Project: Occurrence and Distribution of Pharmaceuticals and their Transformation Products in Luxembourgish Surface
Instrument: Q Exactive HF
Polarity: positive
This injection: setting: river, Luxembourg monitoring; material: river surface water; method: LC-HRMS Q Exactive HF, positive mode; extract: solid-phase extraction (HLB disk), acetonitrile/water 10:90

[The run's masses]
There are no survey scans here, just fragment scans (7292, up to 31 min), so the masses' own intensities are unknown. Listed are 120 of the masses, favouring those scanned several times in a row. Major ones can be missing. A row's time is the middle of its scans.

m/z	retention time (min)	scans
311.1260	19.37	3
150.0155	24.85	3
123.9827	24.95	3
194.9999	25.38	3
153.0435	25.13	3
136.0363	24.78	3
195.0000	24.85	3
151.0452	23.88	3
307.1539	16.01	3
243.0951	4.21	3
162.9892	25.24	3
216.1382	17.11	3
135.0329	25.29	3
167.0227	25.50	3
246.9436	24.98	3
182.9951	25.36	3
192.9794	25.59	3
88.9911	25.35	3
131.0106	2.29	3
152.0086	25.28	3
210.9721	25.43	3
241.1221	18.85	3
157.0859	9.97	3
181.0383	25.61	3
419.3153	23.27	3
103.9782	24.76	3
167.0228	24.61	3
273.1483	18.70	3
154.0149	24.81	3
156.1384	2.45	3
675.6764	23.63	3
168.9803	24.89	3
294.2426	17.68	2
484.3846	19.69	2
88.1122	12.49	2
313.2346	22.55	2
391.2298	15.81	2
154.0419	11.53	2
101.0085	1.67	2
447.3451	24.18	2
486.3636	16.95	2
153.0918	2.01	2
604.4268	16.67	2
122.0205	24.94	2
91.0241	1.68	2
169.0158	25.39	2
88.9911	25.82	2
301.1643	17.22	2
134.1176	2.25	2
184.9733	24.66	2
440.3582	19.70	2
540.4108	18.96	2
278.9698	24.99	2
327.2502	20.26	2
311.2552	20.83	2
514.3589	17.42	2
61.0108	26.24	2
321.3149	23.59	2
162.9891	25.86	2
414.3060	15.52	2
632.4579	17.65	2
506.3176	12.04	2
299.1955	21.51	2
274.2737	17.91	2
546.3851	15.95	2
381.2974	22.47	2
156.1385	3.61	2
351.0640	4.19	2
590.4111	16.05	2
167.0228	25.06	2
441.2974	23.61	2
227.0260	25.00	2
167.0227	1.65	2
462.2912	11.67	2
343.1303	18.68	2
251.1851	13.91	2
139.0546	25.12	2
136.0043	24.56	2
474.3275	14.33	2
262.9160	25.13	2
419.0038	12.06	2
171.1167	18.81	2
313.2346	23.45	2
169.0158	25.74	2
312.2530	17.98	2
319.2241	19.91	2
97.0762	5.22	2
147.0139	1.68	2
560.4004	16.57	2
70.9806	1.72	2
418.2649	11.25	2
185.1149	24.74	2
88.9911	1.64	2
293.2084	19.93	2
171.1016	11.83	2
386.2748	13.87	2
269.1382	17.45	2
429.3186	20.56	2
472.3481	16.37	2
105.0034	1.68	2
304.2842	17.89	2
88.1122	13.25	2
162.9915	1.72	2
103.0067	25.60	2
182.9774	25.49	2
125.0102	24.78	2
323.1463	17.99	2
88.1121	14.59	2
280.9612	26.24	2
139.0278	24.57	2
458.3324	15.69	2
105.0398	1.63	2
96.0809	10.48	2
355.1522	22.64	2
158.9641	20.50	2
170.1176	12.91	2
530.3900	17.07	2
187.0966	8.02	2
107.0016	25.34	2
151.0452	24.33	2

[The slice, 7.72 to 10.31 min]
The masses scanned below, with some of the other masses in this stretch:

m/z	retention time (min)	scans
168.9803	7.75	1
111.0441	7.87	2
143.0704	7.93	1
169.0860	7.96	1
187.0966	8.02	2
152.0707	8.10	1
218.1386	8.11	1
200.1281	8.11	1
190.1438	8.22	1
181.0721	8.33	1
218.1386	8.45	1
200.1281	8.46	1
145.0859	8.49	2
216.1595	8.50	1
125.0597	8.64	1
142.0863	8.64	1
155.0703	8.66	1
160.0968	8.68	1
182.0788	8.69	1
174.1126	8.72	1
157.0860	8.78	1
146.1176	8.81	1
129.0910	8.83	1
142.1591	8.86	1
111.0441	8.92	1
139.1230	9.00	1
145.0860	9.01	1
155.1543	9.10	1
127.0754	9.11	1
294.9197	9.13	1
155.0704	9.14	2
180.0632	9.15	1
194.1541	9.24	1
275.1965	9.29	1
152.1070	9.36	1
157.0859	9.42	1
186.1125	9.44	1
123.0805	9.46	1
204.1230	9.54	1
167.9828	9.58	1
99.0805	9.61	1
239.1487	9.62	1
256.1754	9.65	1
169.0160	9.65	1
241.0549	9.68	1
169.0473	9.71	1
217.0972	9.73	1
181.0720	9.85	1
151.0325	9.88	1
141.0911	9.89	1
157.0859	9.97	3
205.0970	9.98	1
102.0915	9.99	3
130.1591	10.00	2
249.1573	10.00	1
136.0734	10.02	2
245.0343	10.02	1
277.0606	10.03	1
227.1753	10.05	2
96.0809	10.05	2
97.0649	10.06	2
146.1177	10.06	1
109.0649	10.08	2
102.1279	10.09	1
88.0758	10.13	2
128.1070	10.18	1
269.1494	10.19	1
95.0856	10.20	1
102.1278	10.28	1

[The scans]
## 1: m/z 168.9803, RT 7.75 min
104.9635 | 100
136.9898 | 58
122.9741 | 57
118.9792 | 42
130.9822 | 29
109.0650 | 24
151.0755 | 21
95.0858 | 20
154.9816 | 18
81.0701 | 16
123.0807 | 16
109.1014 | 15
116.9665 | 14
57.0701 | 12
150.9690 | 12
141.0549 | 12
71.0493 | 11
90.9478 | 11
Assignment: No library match. Tentative formulas, best first: C3H5O6S+, score 0.77. If C3H5O6S+: fragment formulas: 150.9690 C3H3O5S+, 122.9741 C2H3O4S+, 104.9635 C2HO3S+. Losses from the precursor: H2O to 150.9690, CH2O2 to 122.9741, CH2O2 + H2O to 104.9635.

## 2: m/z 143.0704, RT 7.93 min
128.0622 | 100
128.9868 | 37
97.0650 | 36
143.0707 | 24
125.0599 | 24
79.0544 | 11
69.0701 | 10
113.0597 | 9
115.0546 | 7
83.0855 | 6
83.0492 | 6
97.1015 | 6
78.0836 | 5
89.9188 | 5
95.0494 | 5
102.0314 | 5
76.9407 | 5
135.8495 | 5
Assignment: The ion is C7H11O3+.

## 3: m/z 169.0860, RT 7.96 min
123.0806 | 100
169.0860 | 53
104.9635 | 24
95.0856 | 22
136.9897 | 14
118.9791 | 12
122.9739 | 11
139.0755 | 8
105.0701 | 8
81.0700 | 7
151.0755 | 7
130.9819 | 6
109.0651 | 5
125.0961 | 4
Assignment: Likely formula C9H12O3 ([M+H]+, ion C9H13O3+).
Peaks: m/z 169.0860 precursor; m/z 151.0755 C9H11O2+ (loss of H2O); m/z 139.0755 C8H11O2+ (loss of CH2O); m/z 125.0961 C8H13O+ (loss of CO2); m/z 123.0806 C8H11O+ (loss of CH2O2); m/z 109.0651 C7H9O+ (loss of C2H4O2); m/z 105.0701 C8H9+ (loss of CH2O2 + H2O); m/z 95.0856 C7H11+ (loss of C2H2O3); m/z 81.0700 C6H9+ (loss of C3H4O3)

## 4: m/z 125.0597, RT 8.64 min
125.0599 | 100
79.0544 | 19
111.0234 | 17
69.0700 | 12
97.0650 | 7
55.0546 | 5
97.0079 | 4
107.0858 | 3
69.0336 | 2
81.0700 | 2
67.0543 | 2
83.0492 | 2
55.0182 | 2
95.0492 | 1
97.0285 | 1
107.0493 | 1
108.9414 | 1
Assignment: The ion is C7H9O2+.
Peaks: m/z 125.0599 precursor; m/z 107.0493 C7H7O+ (loss of H2O); m/z 97.0650 C6H9O+ (loss of CO); m/z 97.0285 C5H5O2+ (loss of C2H4); m/z 95.0492 C6H7O+ (loss of CH2O); m/z 83.0492 C5H7O+ (loss of C2H2O); m/z 81.0700 C6H9+ (loss of CO2); m/z 79.0544 C6H7+ (loss of CH2O2); m/z 69.0700 C5H9+ (loss of C2O2); m/z 69.0336 C4H5O+ (loss of C3H4O); m/z 67.0543 C5H7+ (loss of C2H2O2); m/z 55.0546 C4H7+ (loss of C3H2O2); m/z 55.0182 C3H3O+ (loss of C4H6O)

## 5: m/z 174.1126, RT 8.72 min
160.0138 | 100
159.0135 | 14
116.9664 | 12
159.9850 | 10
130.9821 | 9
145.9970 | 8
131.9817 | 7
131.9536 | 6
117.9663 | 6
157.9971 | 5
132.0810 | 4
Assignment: Ion formula probably C8H16NO3+. This ion alone may not settle the call. Much of the strong signal is not assigned to this ion.

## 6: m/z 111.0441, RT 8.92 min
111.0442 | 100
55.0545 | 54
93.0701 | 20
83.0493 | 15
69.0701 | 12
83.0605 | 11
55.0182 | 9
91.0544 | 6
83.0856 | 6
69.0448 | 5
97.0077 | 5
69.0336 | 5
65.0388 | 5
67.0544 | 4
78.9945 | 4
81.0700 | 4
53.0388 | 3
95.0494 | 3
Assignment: The ion is C6H7O2+. Possibly formed in the source.
Peaks: m/z 111.0442 precursor; m/z 83.0493 C5H7O+ (loss of CO); m/z 69.0336 C4H5O+ (loss of C2H2O); m/z 67.0544 C5H7+ (loss of CO2); m/z 65.0388 C5H5+ (loss of CH2O2); m/z 55.0545 C4H7+ (loss of C2O2); m/z 55.0182 C3H3O+ (loss of C3H4O); m/z 53.0388 C4H5+ (loss of C2H2O2)

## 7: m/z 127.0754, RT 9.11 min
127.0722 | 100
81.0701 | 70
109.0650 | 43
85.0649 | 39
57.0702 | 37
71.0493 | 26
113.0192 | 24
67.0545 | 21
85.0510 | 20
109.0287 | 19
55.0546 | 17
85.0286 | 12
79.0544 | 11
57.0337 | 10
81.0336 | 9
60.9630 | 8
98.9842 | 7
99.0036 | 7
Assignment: Level 4: C7H11O2+.
Peaks: m/z 109.0650 C7H9O+ (loss of H2O); m/z 85.0649 C5H9O+ (loss of C2H2O); m/z 85.0286 C4H5O2+ (loss of C3H6); m/z 81.0701 C6H9+ (loss of CH2O2); m/z 81.0336 C5H5O+ (loss of C2H6O); m/z 79.0544 C6H7+ (loss of CH4O2); m/z 71.0493 C4H7O+ (loss of C3H4O); m/z 67.0545 C5H7+ (loss of C2H4O2); m/z 57.0702 C4H9+ (loss of C3H2O2); m/z 57.0337 C3H5O+ (loss of C4H6O); m/z 55.0546 C4H7+ (loss of C3H4O2)

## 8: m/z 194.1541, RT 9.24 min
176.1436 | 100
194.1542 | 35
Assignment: Likely formula C12H19NO ([M+H]+, ion C12H20NO+).
Peaks: m/z 194.1542 precursor; m/z 176.1436 C12H18N+ (loss of H2O)
Candidates for C12H19NO [M+H]+, with the chance of each: Etafedrine, CCN(C)C(C)C(O)c1ccccc1, p=0.29; 2-(methylamino)-1-(4-propan-2-ylphenyl)ethanol, CNCC(O)c1ccc(C(C)C)cc1, p=0.06; 2-(butylamino)-1-phenylethanol, CCCCNCC(O)c1ccccc1, p=0.03; other, p=0.62

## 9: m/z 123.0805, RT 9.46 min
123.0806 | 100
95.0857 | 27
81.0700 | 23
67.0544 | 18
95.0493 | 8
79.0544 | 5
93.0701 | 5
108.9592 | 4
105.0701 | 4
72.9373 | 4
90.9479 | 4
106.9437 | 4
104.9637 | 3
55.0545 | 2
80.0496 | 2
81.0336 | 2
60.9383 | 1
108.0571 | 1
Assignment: Likely formula C8H10O ([M+H]+, ion C8H11O+). Likely class: Phenols.
Peaks: m/z 123.0806 precursor; m/z 105.0701 C8H9+ (loss of H2O); m/z 95.0857 C7H11+ (loss of CO); m/z 95.0493 C6H7O+ (loss of C2H4); m/z 93.0701 C7H9+ (loss of CH2O); m/z 81.0700 C6H9+ (loss of C2H2O); m/z 81.0336 C5H5O+ (loss of C3H6); m/z 79.0544 C6H7+ (loss of C2H4O); m/z 67.0544 C5H7+ (loss of C3H4O); m/z 55.0545 C4H7+ (loss of C4H4O)
Candidates for C8H10O [M+H]+, with the chance of each: 3,4-Xylenol, Cc1ccc(O)cc1C, p=0.06; 2-Methylbenzyl alcohol, Cc1ccccc1CO, p=0.04; 2,4-dimethylphenol, Cc1ccc(O)c(C)c1, p=0.04; 4-Ethylphenol, CCc1ccc(O)cc1, p=0.04; 2,6-Xylenol, Cc1cccc(C)c1O, p=0.04; other, p=0.78

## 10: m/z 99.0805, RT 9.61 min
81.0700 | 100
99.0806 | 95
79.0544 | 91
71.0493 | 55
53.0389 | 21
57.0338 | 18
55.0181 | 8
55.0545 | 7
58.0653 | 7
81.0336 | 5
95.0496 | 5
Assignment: Likely formula C6H10O ([M+H]+, ion C6H11O+).
Peaks: m/z 99.0806 precursor; m/z 81.0700 C6H9+ (loss of H2O); m/z 71.0493 C4H7O+ (loss of C2H4); m/z 57.0338 C3H5O+ (loss of C3H6); m/z 55.0545 C4H7+ (loss of C2H4O); m/z 55.0181 C3H3O+ (loss of C3H8); m/z 53.0389 C4H5+ (loss of C2H6O)
Candidates for C6H10O [M+H]+, with the chance of each: Methylpentynol, C#CC(C)(O)CC, p=0.17; Cyclohexanone, O=C1CCCCC1, p=0.06; 1-cyclobutylethanone, CC(=O)C1CCC1, p=0.05; other, p=0.72

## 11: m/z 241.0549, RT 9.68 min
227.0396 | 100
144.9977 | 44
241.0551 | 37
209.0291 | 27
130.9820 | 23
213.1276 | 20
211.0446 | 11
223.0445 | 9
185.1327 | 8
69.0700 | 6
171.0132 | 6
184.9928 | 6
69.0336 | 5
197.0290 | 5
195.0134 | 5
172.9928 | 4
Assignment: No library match. No confident formula. Losses from the precursor: CH2O to 211.0446, CH4O to 209.0291. Low-mass fragments fit 69.0700 C5H9+.

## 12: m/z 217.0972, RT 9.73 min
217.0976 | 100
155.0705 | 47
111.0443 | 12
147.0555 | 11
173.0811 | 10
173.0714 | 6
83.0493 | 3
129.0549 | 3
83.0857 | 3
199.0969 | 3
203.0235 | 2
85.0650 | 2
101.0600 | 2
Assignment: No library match. No confident formula. Low-mass fragments fit 83.0857 C6H11+.

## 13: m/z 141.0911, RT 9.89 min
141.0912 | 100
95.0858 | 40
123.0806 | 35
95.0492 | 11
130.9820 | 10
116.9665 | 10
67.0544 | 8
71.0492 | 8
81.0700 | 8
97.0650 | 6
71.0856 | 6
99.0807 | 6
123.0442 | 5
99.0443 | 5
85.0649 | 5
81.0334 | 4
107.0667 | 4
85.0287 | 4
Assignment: The ion is C8H13O2+.
Peaks: m/z 141.0912 precursor; m/z 123.0806 C8H11O+ (loss of H2O); m/z 99.0807 C6H11O+ (loss of C2H2O); m/z 99.0443 C5H7O2+ (loss of C3H6); m/z 97.0650 C6H9O+ (loss of C2H4O); m/z 95.0858 C7H11+ (loss of CH2O2); m/z 95.0492 C6H7O+ (loss of C2H6O); m/z 85.0649 C5H9O+ (loss of C3H4O); m/z 85.0287 C4H5O2+ (loss of C4H8); m/z 81.0700 C6H9+ (loss of C2H4O2); m/z 81.0334 C5H5O+ (loss of C3H8O); m/z 71.0856 C5H11+ (loss of C3H2O2); m/z 71.0492 C4H7O+ (loss of C4H6O); m/z 67.0544 C5H7+ (loss of C3H6O2)

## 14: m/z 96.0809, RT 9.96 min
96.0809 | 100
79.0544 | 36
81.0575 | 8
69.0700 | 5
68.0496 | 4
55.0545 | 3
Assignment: The ion is C6H10N+.
Peaks: m/z 96.0809 precursor; m/z 79.0544 C6H7+ (loss of NH3); m/z 69.0700 C5H9+ (loss of HCN); m/z 68.0496 C4H6N+ (loss of C2H4); m/z 55.0545 C4H7+ (loss of C2H3N)

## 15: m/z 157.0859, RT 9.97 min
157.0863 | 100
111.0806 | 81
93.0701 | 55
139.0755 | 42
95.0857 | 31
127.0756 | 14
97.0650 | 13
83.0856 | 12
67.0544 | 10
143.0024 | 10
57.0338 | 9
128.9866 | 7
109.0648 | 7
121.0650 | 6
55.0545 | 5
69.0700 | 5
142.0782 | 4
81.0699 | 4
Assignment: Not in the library, but it fragments like Terrein (CC=CC1=CC(=O)C(O)C1O) offset by +2.0157 = +H2. Ion C8H13O3+, neutral C8H12O3. The formula is firmer than the structure.
Peaks: m/z 157.0863 precursor; m/z 139.0755 C8H11O2+ (loss of H2O); m/z 127.0756 C7H11O2+ (loss of CH2O); m/z 121.0650 C8H9O+ (loss of 2 H2O); m/z 111.0806 C7H11O+ (loss of CH2O2); m/z 109.0648 C7H9O+ (loss of CH4O2); m/z 97.0650 C6H9O+ (loss of C2H4O2); m/z 95.0857 C7H11+ (loss of CH2O3); m/z 93.0701 C7H9+ (loss of CH2O2 + H2O); m/z 83.0856 C6H11+ (loss of C2H2O3); m/z 81.0699 C6H9+ (loss of C2H4O3)

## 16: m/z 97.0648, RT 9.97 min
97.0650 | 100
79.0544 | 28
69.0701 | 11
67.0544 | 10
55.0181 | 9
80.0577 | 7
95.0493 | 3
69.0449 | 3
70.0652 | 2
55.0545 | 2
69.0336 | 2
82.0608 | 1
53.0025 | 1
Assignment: The ion is C6H9O+. Likely class: Organooxygen compounds.
Peaks: m/z 97.0650 precursor; m/z 79.0544 C6H7+ (loss of H2O); m/z 69.0701 C5H9+ (loss of CO); m/z 69.0336 C4H5O+ (loss of C2H4); m/z 67.0544 C5H7+ (loss of CH2O); m/z 55.0545 C4H7+ (loss of C2H2O); m/z 55.0181 C3H3O+ (loss of C3H6); m/z 53.0025 C3HO+ (loss of C3H8)

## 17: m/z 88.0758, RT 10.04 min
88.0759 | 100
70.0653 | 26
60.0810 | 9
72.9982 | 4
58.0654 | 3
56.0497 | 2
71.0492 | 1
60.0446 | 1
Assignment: Likely formula C4H9NO ([M+H]+, ion C4H10NO+).
Peaks: m/z 88.0759 precursor; m/z 71.0492 C4H7O+ (loss of NH3); m/z 70.0653 C4H8N+ (loss of H2O); m/z 60.0810 C3H10N+ (loss of CO); m/z 60.0446 C2H6NO+ (loss of C2H4); m/z 58.0654 C3H8N+ (loss of CH2O); m/z 56.0497 C3H6N+ (loss of CH4O)
Candidates for C4H9NO [M+H]+, with the chance of each: 3-iminobutan-2-ol, CC(=N)C(C)O, p=0.07; 4-iminobutan-2-ol, CC(O)CC=N, p=0.07; 4-iminobutan-1-ol, N=CCCCO, p=0.05; other, p=0.81

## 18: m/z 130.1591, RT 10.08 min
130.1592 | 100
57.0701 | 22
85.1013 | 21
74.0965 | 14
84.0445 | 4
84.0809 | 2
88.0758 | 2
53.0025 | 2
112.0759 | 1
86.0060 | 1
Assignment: The ion is C8H20N+. Likely class: Organonitrogen compounds.
Peaks: m/z 130.1592 precursor; m/z 85.1013 C6H13+ (loss of C2H7N); m/z 74.0965 C4H12N+ (loss of C4H8); m/z 57.0701 C4H9+ (loss of C4H11N)

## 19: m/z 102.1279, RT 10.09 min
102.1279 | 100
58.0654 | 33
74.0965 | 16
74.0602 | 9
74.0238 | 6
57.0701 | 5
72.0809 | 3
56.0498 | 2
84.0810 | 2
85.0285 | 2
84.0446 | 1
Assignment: Likely formula C6H15N ([M+H]+, ion C6H16N+). Likely class: Organonitrogen compounds.
Peaks: m/z 102.1279 precursor; m/z 74.0965 C4H12N+ (loss of C2H4); m/z 72.0809 C4H10N+ (loss of C2H6); m/z 58.0654 C3H8N+ (loss of C3H8); m/z 57.0701 C4H9+ (loss of C2H7N)
Candidates for C6H15N [M+H]+, with the chance of each: Triethylamine, CCN(CC)CC, p=0.56; hexylamine, CCCCCCN, p=0.04; other, p=0.40

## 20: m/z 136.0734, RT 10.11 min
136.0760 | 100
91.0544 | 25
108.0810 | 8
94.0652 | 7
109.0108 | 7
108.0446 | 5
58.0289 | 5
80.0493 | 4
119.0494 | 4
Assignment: The ion is C8H10NO+.
Peaks: m/z 136.0760 precursor; m/z 119.0494 C8H7O+ (loss of NH3); m/z 108.0810 C7H10N+ (loss of CO); m/z 108.0446 C6H6NO+ (loss of C2H4); m/z 94.0652 C6H8N+ (loss of C2H2O); m/z 91.0544 C7H7+ (loss of CH3NO); m/z 80.0493 C5H6N+ (loss of C3H4O); m/z 58.0289 C2H4NO+ (loss of C6H6)

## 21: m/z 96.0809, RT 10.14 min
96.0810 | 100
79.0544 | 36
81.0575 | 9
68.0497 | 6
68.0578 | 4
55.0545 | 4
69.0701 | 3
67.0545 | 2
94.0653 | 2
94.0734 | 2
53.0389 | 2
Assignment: The ion is C6H10N+.
Peaks: m/z 96.0810 precursor; m/z 79.0544 C6H7+ (loss of NH3); m/z 69.0701 C5H9+ (loss of HCN); m/z 68.0497 C4H6N+ (loss of C2H4); m/z 67.0545 C5H7+ (loss of CH3N); m/z 55.0545 C4H7+ (loss of C2H3N); m/z 53.0389 C4H5+ (loss of C2H5N)

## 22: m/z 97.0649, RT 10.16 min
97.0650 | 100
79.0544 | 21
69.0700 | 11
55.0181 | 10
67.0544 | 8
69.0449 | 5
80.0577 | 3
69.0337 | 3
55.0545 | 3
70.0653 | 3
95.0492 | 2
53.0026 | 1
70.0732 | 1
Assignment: The ion is best explained as C6H9O+.
Peaks: m/z 97.0650 precursor; m/z 79.0544 C6H7+ (loss of H2O); m/z 69.0700 C5H9+ (loss of CO); m/z 69.0337 C4H5O+ (loss of C2H4); m/z 67.0544 C5H7+ (loss of CH2O); m/z 55.0545 C4H7+ (loss of C2H2O); m/z 55.0181 C3H3O+ (loss of C3H6); m/z 53.0026 C3HO+ (loss of C3H8)

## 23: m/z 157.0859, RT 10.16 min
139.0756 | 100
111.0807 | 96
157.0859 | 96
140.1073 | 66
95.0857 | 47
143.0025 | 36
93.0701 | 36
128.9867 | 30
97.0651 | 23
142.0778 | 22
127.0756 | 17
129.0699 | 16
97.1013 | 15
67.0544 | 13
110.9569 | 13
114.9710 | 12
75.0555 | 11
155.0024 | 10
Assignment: The ion is C8H13O3+.
Peaks: m/z 157.0859 precursor; m/z 139.0756 C8H11O2+ (loss of H2O); m/z 127.0756 C7H11O2+ (loss of CH2O); m/z 111.0807 C7H11O+ (loss of CH2O2); m/z 97.0651 C6H9O+ (loss of C2H4O2); m/z 95.0857 C7H11+ (loss of CH2O3); m/z 93.0701 C7H9+ (loss of CH2O2 + H2O); m/z 67.0544 C5H7+ (loss of C3H6O3)

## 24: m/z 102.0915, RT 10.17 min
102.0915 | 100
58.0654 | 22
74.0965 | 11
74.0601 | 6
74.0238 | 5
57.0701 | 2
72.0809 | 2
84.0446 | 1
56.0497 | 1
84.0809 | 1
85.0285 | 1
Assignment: The ion is C5H12NO+.
Peaks: m/z 102.0915 precursor; m/z 84.0809 C5H10N+ (loss of H2O); m/z 74.0965 C4H12N+ (loss of CO); m/z 74.0601 C3H8NO+ (loss of C2H4); m/z 72.0809 C4H10N+ (loss of CH2O); m/z 58.0654 C3H8N+ (loss of C2H4O); m/z 57.0701 C4H9+ (loss of CH3NO); m/z 56.0497 C3H6N+ (loss of C2H6O)

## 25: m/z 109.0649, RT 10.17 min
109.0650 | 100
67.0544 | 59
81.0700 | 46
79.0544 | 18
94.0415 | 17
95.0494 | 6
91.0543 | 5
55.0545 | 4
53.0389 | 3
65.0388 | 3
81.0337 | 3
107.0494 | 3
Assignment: Likely formula C7H8O ([M+H]+, ion C7H9O+).
Peaks: m/z 109.0650 precursor; m/z 95.0494 C6H7O+ (loss of CH2); m/z 94.0415 C6H6O+•; m/z 91.0543 C7H7+ (loss of H2O); m/z 81.0700 C6H9+ (loss of CO); m/z 81.0337 C5H5O+ (loss of C2H4); m/z 79.0544 C6H7+ (loss of CH2O); m/z 67.0544 C5H7+ (loss of C2H2O); m/z 65.0388 C5H5+ (loss of C2H4O); m/z 55.0545 C4H7+ (loss of C3H2O); m/z 53.0389 C4H5+ (loss of C3H4O)

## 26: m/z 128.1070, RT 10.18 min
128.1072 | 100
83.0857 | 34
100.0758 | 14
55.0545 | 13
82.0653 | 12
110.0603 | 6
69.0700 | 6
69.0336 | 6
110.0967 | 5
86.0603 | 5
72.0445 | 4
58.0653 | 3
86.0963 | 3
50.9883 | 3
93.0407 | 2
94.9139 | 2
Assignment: The ion is C7H14NO+.
Peaks: m/z 128.1072 precursor; m/z 110.0967 C7H12N+ (loss of H2O); m/z 100.0758 C5H10NO+ (loss of C2H4); m/z 86.0963 C5H12N+ (loss of C2H2O); m/z 86.0603 C4H8NO+ (loss of C3H6); m/z 83.0857 C6H11+ (loss of CH3NO); m/z 82.0653 C5H8N+ (loss of C2H6O); m/z 72.0445 C3H6NO+ (loss of C4H8); m/z 69.0700 C5H9+ (loss of C2H5NO); m/z 69.0336 C4H5O+ (loss of C3H9N); m/z 58.0653 C3H8N+ (loss of C4H6O); m/z 55.0545 C4H7+ (loss of C3H7NO)

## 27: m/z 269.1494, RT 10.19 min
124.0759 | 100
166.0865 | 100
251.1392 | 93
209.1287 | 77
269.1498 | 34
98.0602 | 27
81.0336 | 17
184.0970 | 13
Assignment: Likely formula C13H20N2O4 ([M+H]+, ion C13H21N2O4+).
Peaks: m/z 269.1498 precursor; m/z 251.1392 C13H19N2O3+ (loss of H2O); m/z 209.1287 C11H17N2O2+ (loss of C2H4O2); m/z 184.0970 C9H14NO3+ (loss of C4H7NO); m/z 166.0865 C9H12NO2+ (loss of C4H9NO2); m/z 124.0759 C7H10NO+ (loss of C6H11NO3); m/z 98.0602 C5H8NO+ (loss of C8H13NO3); m/z 81.0336 C5H5O+ (loss of C8H16N2O3)
Candidates for C13H20N2O4 [M+H]+, with the chance of each: O=C(O)CC(CCN1CCCC1=O)N1CCCC1=O (in silico), p=0.15; other, p=0.85

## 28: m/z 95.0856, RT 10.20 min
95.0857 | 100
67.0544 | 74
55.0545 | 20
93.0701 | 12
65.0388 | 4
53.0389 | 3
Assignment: The ion is C7H11+.
Peaks: m/z 95.0857 precursor; m/z 67.0544 C5H7+ (loss of C2H4); m/z 65.0388 C5H5+ (loss of C2H6); m/z 55.0545 C4H7+ (loss of C3H4); m/z 53.0389 C4H5+ (loss of C3H6)

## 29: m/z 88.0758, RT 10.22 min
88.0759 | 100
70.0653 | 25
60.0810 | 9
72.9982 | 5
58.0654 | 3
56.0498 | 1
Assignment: Likely formula C4H9NO ([M+H]+, ion C4H10NO+).
Peaks: m/z 88.0759 precursor; m/z 70.0653 C4H8N+ (loss of H2O); m/z 60.0810 C3H10N+ (loss of CO); m/z 58.0654 C3H8N+ (loss of CH2O); m/z 56.0498 C3H6N+ (loss of CH4O)
Candidates for C4H9NO [M+H]+, with the chance of each: 2-methylazetidin-2-ol, CC1(O)CCN1, p=0.04; 3-aminobut-3-en-2-ol, C=C(N)C(C)O, p=0.04; 1-imino-2-methylpropan-2-ol, CC(C)(O)C=N, p=0.03; other, p=0.89

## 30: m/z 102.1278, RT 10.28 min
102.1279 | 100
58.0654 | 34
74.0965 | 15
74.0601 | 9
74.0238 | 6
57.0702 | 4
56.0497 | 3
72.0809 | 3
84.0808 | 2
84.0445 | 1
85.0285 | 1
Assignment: Likely formula C6H15N ([M+H]+, ion C6H16N+). Likely class: Organonitrogen compounds.
Peaks: m/z 102.1279 precursor; m/z 74.0965 C4H12N+ (loss of C2H4); m/z 72.0809 C4H10N+ (loss of C2H6); m/z 58.0654 C3H8N+ (loss of C3H8); m/z 57.0702 C4H9+ (loss of C2H7N)
Candidates for C6H15N [M+H]+, with the chance of each: Triethylamine, CCN(CC)CC, p=0.56; hexylamine, CCCCCCN, p=0.04; other, p=0.40

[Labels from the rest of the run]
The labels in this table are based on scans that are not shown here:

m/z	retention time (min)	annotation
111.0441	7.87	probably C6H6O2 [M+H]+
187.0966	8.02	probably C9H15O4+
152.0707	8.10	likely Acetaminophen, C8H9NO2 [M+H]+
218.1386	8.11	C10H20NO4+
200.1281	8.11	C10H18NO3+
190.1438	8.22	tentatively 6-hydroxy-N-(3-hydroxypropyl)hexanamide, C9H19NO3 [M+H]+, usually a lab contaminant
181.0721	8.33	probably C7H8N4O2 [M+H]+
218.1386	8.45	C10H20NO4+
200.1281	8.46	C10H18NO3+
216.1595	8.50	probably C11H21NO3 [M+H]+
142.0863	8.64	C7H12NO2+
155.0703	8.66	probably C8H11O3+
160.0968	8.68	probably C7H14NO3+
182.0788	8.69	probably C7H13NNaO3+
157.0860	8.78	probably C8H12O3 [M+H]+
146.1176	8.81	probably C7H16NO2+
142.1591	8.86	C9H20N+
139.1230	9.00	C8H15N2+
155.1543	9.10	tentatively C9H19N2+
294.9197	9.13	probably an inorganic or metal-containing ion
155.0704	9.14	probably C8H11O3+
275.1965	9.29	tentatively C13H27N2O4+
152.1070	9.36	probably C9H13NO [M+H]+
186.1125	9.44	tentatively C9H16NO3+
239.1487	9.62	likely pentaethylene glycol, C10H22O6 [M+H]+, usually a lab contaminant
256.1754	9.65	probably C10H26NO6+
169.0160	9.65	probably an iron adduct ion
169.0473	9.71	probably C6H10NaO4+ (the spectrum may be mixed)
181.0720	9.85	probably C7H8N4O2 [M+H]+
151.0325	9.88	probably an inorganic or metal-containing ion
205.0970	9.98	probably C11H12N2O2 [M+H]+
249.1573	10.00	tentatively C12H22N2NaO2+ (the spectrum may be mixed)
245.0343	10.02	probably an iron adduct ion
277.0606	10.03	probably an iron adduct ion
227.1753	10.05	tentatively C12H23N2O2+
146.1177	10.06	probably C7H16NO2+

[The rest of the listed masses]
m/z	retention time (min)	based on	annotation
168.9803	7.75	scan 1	not assigned
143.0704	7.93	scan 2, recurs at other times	probably C7H11O3+ (perhaps background, or a peak's tail)
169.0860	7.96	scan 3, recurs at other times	probably C9H12O3 [M+H]+ (perhaps background, or a peak's tail)
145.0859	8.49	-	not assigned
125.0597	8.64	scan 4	C7H9O2+
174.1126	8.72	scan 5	tentatively C8H16NO3+ (the spectrum may be mixed)
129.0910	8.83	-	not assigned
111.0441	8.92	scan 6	C6H7O2+
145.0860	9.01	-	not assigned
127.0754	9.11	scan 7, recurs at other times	C7H11O2+ (perhaps background, or a peak's tail)
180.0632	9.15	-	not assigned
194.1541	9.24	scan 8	probably C12H19NO [M+H]+
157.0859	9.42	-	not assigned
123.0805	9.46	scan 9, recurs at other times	probably C8H10O [M+H]+ (perhaps background, or a peak's tail)
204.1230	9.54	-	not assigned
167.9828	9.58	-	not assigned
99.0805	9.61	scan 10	probably C6H10O [M+H]+
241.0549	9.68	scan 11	not assigned
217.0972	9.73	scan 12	not assigned
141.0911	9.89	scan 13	C8H13O2+
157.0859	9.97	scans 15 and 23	C8H13O3+
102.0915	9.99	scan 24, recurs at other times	C5H12NO+ (perhaps background, or a peak's tail)
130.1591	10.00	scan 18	C8H20N+
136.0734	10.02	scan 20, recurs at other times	C8H10NO+ (perhaps background, or a peak's tail)
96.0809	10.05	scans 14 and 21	C6H10N+
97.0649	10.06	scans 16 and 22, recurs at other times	C6H9O+ (perhaps background, or a peak's tail)
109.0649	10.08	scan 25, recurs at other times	probably C7H8O [M+H]+ (perhaps background, or a peak's tail)
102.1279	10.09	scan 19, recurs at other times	probably C6H15N [M+H]+ (perhaps background, or a peak's tail)
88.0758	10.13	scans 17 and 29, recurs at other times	probably C4H9NO [M+H]+ (perhaps background, or a peak's tail)
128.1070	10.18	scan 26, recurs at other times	C7H14NO+ (perhaps background, or a peak's tail)
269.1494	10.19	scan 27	probably C13H20N2O4 [M+H]+
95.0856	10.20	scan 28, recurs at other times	C7H11+ (perhaps background, or a peak's tail)
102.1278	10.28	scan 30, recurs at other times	probably C6H15N [M+H]+ (perhaps background, or a peak's tail)